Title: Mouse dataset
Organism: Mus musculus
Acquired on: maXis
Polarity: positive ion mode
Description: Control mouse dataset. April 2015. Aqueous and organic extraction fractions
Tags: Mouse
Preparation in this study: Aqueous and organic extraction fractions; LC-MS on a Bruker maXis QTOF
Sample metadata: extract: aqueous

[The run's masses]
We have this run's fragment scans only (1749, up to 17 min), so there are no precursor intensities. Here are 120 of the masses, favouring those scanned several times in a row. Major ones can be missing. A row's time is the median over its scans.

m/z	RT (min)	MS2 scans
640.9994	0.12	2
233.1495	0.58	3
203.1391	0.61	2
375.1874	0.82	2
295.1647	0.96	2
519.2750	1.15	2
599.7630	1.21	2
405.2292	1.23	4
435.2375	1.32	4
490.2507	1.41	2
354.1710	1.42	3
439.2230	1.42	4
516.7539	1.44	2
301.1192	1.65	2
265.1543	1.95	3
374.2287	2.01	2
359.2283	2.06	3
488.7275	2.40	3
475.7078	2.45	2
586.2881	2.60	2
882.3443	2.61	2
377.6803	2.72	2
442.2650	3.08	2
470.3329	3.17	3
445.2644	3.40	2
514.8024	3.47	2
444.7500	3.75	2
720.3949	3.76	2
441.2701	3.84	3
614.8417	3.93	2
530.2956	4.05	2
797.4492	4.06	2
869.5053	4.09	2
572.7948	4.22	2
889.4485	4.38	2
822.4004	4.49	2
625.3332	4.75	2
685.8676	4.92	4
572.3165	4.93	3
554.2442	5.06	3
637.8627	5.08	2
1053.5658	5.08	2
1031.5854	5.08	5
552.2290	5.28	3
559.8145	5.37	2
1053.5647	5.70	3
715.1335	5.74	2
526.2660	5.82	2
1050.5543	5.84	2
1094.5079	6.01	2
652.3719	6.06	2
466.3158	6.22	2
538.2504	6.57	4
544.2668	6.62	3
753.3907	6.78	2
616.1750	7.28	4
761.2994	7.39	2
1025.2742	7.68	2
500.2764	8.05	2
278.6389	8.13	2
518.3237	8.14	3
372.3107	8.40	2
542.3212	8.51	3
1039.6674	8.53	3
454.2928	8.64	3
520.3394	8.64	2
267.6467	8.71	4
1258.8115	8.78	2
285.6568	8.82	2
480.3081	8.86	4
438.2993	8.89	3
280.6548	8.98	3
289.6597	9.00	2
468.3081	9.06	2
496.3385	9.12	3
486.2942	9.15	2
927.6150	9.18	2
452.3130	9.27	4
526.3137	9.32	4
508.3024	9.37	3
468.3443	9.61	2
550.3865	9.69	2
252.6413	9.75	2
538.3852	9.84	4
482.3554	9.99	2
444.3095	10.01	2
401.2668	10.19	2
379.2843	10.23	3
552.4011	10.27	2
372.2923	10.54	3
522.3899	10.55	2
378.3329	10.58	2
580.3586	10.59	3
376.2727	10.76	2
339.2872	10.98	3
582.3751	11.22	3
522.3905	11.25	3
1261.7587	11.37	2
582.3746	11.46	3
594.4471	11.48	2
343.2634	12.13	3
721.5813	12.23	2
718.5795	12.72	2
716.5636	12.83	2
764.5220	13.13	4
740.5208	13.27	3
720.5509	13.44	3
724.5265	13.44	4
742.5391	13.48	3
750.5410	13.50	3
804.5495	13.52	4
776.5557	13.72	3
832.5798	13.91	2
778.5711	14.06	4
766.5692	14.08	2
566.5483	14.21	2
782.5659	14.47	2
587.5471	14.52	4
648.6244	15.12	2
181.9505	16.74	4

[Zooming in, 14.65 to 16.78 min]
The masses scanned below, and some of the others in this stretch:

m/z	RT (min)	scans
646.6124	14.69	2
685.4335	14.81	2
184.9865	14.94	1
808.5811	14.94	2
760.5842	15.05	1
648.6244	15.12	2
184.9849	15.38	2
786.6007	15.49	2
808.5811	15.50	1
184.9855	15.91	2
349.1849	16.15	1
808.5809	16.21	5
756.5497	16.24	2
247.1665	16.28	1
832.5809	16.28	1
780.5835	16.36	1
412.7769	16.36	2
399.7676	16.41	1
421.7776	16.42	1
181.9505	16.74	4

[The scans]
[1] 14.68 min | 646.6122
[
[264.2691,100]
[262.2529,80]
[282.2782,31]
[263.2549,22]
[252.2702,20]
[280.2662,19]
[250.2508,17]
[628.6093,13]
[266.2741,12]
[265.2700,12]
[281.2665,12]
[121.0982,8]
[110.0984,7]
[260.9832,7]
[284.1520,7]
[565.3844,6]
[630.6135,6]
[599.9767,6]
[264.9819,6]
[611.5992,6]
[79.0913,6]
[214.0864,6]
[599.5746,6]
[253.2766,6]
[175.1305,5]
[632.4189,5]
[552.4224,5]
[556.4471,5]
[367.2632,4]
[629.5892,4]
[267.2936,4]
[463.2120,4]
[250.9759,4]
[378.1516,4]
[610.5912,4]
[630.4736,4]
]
ceramide; Cer 42:3;O2; C42H79NO3; [M+H]+.
Annotated peaks: 629.5892: C42H77O3+ loss of NH3; 610.5912: C42H76NO+ loss of 2 H2O; 599.5746: C41H75O2+ loss of CH5NO; 282.2782: C18H36NO+; 264.2691: C18H34N+; 262.2529: C18H32N+; 250.2508: C17H32N+

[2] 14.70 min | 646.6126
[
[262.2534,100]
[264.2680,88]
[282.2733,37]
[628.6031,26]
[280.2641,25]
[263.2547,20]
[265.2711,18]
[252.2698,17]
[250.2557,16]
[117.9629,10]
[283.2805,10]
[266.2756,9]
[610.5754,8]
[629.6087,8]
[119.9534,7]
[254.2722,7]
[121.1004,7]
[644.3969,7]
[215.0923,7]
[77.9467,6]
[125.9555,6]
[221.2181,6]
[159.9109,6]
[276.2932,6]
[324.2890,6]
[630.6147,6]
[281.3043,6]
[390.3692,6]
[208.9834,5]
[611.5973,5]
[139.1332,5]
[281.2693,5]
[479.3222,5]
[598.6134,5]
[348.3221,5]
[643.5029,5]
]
Tentatively the lipid Cer 42:3;O2 (C42H79NO3, [M+H]+). A better scan would help confirm this.
Annotated peaks: 628.6031: C42H78NO2+ loss of H2O; 324.2890: C20H38NO2+; 280.2641: C18H34NO+; 264.2680: C18H34N+; 262.2534: C18H32N+; 121.1004: C9H13+

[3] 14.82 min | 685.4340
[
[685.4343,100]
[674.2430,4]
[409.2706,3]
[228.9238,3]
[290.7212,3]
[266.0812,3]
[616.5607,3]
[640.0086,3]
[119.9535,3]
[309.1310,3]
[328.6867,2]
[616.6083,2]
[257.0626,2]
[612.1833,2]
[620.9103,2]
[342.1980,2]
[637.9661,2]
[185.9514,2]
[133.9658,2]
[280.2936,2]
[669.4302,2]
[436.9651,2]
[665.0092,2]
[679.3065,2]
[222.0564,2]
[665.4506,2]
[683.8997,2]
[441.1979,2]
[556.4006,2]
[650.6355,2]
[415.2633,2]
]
Tentative composition C42H63NaO4P+. This ion alone may not settle the call.

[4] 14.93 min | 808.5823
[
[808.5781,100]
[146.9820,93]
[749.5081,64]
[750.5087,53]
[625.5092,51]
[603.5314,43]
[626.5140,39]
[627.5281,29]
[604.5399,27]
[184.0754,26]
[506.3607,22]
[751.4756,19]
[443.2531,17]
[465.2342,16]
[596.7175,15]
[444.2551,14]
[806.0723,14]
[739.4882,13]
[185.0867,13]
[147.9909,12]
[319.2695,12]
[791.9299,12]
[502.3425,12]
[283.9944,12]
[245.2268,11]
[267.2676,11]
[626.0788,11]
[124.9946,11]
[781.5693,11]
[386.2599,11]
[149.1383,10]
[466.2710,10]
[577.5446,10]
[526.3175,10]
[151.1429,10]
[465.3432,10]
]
Tentatively the lipid PC 36:2 (C44H84NO8P, [M+Na]+).
Annotated peaks: 808.5781: C44H84NNaO8P+ precursor; 781.5693: C43H83NaO8P+ loss of HCN; 749.5081: C41H75NaO8P+ loss of C3H9N; 506.3607: C26H53NO6P+; 502.3425: C28H50NNaO3P+; 466.2710: C23H42NNaO5P+; 465.2342: C23H39NaO6P+; 267.2676: C18H35O+; 245.2268: C18H29+; 184.0754: C12H10NO+; 146.9820: C2H5NaO4P+

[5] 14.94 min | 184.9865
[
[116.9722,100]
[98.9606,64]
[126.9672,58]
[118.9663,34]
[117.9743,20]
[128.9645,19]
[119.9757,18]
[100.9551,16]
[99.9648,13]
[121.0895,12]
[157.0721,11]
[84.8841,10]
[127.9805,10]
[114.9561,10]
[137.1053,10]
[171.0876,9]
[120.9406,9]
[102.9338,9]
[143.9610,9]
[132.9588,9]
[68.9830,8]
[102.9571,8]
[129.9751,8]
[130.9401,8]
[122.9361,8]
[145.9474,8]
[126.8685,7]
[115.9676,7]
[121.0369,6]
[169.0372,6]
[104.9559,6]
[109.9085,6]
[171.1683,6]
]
Likely inorganic or metal-containing ion.

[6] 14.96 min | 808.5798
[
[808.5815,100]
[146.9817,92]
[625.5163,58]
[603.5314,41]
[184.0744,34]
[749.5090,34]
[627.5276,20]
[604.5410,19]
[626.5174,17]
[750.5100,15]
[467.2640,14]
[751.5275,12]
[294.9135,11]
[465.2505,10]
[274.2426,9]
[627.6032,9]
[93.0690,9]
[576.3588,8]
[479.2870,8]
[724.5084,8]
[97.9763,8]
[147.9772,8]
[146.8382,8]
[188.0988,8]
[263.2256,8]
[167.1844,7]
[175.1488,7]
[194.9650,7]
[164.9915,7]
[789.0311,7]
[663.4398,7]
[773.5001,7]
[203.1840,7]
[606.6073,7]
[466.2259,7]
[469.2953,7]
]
Tentative composition C46H83NO8P+. Likely class: Glycerophospholipids.
Annotated peaks: 808.5815: C46H83NO8P+ precursor; 751.5275: C43H76O8P+ loss of C3H7N; 749.5090: C43H74O8P+ loss of C3H9N; 724.5084: C44H71NO5P+; 663.4398: C38H64O7P+; 627.6032: C43H79O2+; 603.5314: C39H71O4+; 175.1488: C13H19+; 93.0690: C7H9+

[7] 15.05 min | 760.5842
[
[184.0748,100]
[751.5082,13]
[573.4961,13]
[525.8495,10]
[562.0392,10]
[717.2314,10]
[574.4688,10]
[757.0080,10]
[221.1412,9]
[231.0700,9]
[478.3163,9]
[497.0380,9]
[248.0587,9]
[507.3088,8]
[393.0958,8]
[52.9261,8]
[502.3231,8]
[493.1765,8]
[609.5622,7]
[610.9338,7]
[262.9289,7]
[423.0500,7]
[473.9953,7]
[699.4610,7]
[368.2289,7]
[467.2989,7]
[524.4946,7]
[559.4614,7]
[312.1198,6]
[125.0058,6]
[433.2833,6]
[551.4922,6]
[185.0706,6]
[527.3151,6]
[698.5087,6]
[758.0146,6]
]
C42H83NO8P+; most likely C42H82NO8P as [M+H]+. No structure assigned. Likely class: Glycerophospholipids.
Annotated peaks: 698.5087: C39H73NO7P+; 507.3088: C25H48O8P+; 312.1198: C11H23NO7P+; 184.0748: C12H10NO+

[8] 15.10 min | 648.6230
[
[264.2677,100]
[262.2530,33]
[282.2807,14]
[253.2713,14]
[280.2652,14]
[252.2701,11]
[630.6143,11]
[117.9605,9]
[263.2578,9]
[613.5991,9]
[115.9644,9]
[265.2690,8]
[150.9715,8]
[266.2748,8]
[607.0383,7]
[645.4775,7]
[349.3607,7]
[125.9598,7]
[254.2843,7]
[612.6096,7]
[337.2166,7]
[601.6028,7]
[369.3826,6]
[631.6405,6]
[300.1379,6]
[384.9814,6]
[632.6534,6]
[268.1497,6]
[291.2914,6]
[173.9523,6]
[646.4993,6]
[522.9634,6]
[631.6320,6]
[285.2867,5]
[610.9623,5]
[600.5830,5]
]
Tentative composition C42H82NO3+. A better scan would help confirm this.
Annotated peaks: 630.6143: C42H80NO2+ loss of H2O; 612.6096: C42H78NO+ loss of 2 H2O; 264.2677: C18H34N+; 262.2530: C18H32N+; 254.2843: C17H36N+

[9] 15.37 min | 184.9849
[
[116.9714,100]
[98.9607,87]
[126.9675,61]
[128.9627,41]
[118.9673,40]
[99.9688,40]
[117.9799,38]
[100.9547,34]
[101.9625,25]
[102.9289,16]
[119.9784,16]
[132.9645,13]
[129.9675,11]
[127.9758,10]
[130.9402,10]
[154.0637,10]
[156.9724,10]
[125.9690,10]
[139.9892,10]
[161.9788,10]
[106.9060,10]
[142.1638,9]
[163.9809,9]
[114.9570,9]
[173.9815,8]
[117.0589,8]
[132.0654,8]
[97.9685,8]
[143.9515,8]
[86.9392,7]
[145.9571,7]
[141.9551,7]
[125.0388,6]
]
Likely inorganic or metal-containing ion.

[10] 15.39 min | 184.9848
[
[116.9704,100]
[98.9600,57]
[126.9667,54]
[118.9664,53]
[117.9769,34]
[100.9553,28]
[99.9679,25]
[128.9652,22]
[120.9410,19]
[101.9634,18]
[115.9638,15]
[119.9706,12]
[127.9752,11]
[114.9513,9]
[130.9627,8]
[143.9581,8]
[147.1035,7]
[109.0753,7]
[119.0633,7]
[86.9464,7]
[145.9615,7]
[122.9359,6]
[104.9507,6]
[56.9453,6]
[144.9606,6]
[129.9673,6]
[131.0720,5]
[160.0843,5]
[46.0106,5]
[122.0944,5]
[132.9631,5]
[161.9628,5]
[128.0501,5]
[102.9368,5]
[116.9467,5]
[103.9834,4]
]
Likely inorganic or metal-containing ion.

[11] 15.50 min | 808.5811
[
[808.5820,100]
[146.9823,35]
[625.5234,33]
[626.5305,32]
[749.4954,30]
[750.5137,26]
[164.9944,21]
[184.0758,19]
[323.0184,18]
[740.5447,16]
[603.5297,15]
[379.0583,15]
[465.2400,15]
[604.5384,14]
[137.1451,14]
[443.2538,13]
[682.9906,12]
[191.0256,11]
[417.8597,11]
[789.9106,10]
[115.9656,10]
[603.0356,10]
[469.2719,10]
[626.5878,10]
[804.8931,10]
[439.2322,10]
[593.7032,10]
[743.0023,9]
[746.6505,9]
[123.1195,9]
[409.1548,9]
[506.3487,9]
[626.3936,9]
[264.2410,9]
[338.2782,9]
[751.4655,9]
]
Composition C44H84NNaO8P+; not identified further. This ion alone may not settle the call.

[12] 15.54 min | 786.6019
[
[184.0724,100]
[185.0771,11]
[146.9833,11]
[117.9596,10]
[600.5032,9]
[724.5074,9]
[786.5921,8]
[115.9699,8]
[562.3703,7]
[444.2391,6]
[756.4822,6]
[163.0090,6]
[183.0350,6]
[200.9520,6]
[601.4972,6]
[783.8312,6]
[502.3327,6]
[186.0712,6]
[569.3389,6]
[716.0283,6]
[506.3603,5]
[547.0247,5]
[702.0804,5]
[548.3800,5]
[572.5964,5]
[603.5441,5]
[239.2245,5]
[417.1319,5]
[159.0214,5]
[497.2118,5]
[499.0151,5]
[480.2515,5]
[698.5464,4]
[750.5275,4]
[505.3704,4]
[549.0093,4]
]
Tentative composition C44H85NO8P+. Likely class: Glycerophospholipids.
Annotated peaks: 786.5921: C44H85NO8P+ precursor; 698.5464: C40H77NO6P+ loss of C4H8O2; 603.5441: C36H76O4P+; 601.4972: C35H70O5P+; 506.3603: C26H53NO6P+; 184.0724: C5H15NO4P+; 146.9833: C4H4O4P+

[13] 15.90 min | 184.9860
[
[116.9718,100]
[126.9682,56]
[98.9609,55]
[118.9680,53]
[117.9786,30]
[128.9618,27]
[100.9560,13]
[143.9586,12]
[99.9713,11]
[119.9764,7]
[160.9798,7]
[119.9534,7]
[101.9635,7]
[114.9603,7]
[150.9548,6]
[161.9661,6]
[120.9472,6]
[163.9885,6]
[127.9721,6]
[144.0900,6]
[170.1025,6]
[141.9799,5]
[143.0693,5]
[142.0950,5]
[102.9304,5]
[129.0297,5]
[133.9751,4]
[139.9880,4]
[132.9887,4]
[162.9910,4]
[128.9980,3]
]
Likely inorganic or metal-containing ion.

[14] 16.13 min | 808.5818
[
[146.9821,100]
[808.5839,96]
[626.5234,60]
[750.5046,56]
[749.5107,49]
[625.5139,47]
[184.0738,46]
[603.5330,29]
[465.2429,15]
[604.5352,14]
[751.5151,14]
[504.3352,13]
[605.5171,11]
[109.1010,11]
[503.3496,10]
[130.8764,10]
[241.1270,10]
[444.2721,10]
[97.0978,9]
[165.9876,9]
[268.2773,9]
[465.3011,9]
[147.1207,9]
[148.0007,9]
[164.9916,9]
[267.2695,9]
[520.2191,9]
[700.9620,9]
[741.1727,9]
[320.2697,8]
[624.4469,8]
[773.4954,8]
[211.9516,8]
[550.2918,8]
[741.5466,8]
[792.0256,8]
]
Tentative composition C46H83NO8P+. Likely class: Glycerophospholipids.
Annotated peaks: 808.5839: C46H83NO8P+ precursor; 750.5046: C42H73NO8P+ loss of C4H10; 749.5107: C43H74O8P+ loss of C3H9N; 626.5234: C37H73NO4P+; 605.5171: C41H67NO2+•; 603.5330: C39H71O4+; 504.3352: C30H49O4P+•; 503.3496: C27H52O6P+; 184.0738: C5H15NO4P+; 109.1010: C8H13+

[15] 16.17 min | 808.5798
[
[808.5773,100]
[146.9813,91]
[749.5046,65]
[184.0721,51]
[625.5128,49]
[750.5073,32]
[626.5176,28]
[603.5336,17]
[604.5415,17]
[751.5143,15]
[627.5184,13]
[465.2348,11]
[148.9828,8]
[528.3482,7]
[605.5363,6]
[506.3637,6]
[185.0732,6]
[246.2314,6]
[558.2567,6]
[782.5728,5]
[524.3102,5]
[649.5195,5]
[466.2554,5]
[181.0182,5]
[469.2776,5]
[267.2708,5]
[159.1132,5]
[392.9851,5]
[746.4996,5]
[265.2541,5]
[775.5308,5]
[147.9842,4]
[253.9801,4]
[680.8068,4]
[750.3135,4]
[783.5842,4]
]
Composition C44H84NNaO8P+; not identified further. Likely class: Glycerophospholipids.
Annotated peaks: 808.5773: C44H84NNaO8P+ precursor; 751.5143: C40H75NNaO8P+•; 749.5046: C41H75NaO8P+ loss of C3H9N; 524.3102: C26H48NNaO6P+; 465.2348: C23H39NaO6P+; 146.9813: C2H5NaO4P+

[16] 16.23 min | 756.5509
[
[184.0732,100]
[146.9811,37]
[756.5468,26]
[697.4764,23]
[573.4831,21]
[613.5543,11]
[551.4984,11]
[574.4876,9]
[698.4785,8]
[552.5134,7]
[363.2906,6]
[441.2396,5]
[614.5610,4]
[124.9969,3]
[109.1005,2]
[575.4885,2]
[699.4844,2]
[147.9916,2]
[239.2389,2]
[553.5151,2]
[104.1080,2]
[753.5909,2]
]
C42H79NO8P+; most likely C42H78NO8P as [M+H]+. No structure assigned. Likely class: Glycerophospholipids.
Annotated peaks: 756.5468: C42H79NO8P+ precursor; 697.4764: C39H70O8P+ loss of C3H9N; 613.5543: C41H73O3+; 573.4831: C37H65O4+; 552.5134: C38H66NO+; 441.2396: C23H38O6P+; 184.0732: C5H15NO4P+

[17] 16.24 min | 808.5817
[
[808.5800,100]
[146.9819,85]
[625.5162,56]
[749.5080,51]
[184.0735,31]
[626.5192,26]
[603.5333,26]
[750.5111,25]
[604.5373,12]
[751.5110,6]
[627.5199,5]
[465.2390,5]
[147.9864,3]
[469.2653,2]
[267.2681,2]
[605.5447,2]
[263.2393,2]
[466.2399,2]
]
Composition C44H84NNaO8P+; not identified further. Likely class: Glycerophospholipids.
Annotated peaks: 808.5800: C44H84NNaO8P+ precursor; 749.5080: C41H75NaO8P+ loss of C3H9N; 465.2390: C23H39NaO6P+; 146.9819: C2H5NaO4P+

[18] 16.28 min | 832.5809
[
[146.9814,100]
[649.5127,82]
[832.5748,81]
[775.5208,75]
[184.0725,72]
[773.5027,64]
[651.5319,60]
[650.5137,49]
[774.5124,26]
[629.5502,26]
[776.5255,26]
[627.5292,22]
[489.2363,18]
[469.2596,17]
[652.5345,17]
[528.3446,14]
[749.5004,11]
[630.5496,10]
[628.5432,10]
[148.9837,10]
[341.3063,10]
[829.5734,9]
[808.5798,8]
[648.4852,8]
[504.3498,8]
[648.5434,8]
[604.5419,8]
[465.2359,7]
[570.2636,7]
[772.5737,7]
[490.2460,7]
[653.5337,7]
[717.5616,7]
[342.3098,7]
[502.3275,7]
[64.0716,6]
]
C46H84NNaO8P+; most likely C46H84NO8P as [M+Na]+. No structure assigned. Likely class: Glycerophospholipids.
Annotated peaks: 832.5748: C46H84NNaO8P+ precursor; 775.5208: C43H77NaO8P+ loss of C3H7N; 774.5124: C43H76NaO8P+•; 773.5027: C43H75NaO8P+ loss of C3H9N; 489.2363: C25H39NaO6P+; 469.2596: C24H40NO6P+•; 465.2359: C23H39NaO6P+; 146.9814: C2H5NaO4P+

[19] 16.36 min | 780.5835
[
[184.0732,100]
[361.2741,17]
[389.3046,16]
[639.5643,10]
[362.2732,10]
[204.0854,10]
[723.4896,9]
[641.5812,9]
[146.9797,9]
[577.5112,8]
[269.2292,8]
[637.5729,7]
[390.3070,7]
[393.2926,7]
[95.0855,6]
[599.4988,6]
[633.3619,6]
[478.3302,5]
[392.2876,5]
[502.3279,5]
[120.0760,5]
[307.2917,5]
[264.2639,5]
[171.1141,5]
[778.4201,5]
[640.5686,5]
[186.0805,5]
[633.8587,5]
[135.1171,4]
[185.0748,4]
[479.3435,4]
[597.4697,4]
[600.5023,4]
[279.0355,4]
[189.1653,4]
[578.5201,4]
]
Tentative composition C45H83NO7P+. A better scan would help confirm this.
Annotated peaks: 599.4988: C39H67O4+; 502.3279: C26H49NO6P+; 478.3302: C24H49NO6P+; 389.3046: C25H41O3+; 361.2741: C23H37O3+; 184.0732: C5H15NO4P+; 135.1171: C10H15+; 95.0855: C7H11+

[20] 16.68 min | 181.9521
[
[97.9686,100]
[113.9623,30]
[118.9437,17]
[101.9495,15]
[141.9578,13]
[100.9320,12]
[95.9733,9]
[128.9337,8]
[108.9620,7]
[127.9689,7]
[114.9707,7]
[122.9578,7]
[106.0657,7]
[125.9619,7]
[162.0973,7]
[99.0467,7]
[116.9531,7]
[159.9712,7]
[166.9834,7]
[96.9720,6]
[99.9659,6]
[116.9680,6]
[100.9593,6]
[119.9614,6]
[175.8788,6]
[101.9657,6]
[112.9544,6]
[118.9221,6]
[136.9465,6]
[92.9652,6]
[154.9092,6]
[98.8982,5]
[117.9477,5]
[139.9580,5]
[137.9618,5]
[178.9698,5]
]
Likely inorganic or metal-containing ion. A better scan would help confirm this.

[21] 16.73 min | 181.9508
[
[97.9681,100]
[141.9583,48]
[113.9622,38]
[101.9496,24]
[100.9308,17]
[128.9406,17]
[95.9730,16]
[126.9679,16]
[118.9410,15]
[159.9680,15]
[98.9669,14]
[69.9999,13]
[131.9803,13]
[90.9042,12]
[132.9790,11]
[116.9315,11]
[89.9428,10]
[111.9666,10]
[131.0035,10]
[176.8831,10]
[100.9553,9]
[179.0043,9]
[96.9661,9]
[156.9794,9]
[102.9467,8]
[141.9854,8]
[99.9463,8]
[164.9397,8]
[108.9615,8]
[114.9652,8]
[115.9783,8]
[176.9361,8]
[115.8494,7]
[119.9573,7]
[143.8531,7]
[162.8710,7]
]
Likely inorganic or metal-containing ion. A better scan would help confirm this.

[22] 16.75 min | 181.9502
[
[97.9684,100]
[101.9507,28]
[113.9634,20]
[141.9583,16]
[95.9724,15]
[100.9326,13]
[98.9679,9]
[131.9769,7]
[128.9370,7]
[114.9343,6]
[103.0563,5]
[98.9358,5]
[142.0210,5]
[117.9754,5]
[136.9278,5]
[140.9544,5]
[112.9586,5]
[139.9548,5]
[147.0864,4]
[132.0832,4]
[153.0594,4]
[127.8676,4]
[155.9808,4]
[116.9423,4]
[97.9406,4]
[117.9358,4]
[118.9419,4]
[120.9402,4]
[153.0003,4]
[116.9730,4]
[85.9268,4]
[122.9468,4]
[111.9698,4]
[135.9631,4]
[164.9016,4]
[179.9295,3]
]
Likely inorganic or metal-containing ion. A better scan would help confirm this.

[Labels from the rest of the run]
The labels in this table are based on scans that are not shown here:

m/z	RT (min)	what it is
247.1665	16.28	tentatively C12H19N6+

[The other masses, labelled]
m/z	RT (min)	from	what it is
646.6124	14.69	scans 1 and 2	Cer 42:3;O2, C42H79NO3 [M+H]+
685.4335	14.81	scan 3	tentatively C42H63NaO4P+
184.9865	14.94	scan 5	probably an inorganic or metal-containing ion
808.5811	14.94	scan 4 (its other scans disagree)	tentatively PC 36:2, C44H84NO8P [M+Na]+
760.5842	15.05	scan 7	probably C42H82NO8P [M+H]+
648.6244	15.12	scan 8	tentatively C42H82NO3+
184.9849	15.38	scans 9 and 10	probably an inorganic or metal-containing ion
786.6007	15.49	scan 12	tentatively C44H85NO8P+
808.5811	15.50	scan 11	probably C44H84NNaO8P+
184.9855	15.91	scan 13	probably an inorganic or metal-containing ion
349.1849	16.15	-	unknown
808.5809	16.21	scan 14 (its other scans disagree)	tentatively C46H83NO8P+
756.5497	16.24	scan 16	probably C42H78NO8P [M+H]+
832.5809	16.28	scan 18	probably C46H84NO8P [M+Na]+
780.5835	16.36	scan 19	tentatively C45H83NO7P+
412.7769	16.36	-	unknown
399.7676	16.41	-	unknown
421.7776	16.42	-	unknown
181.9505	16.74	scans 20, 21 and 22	probably an inorganic or metal-containing ion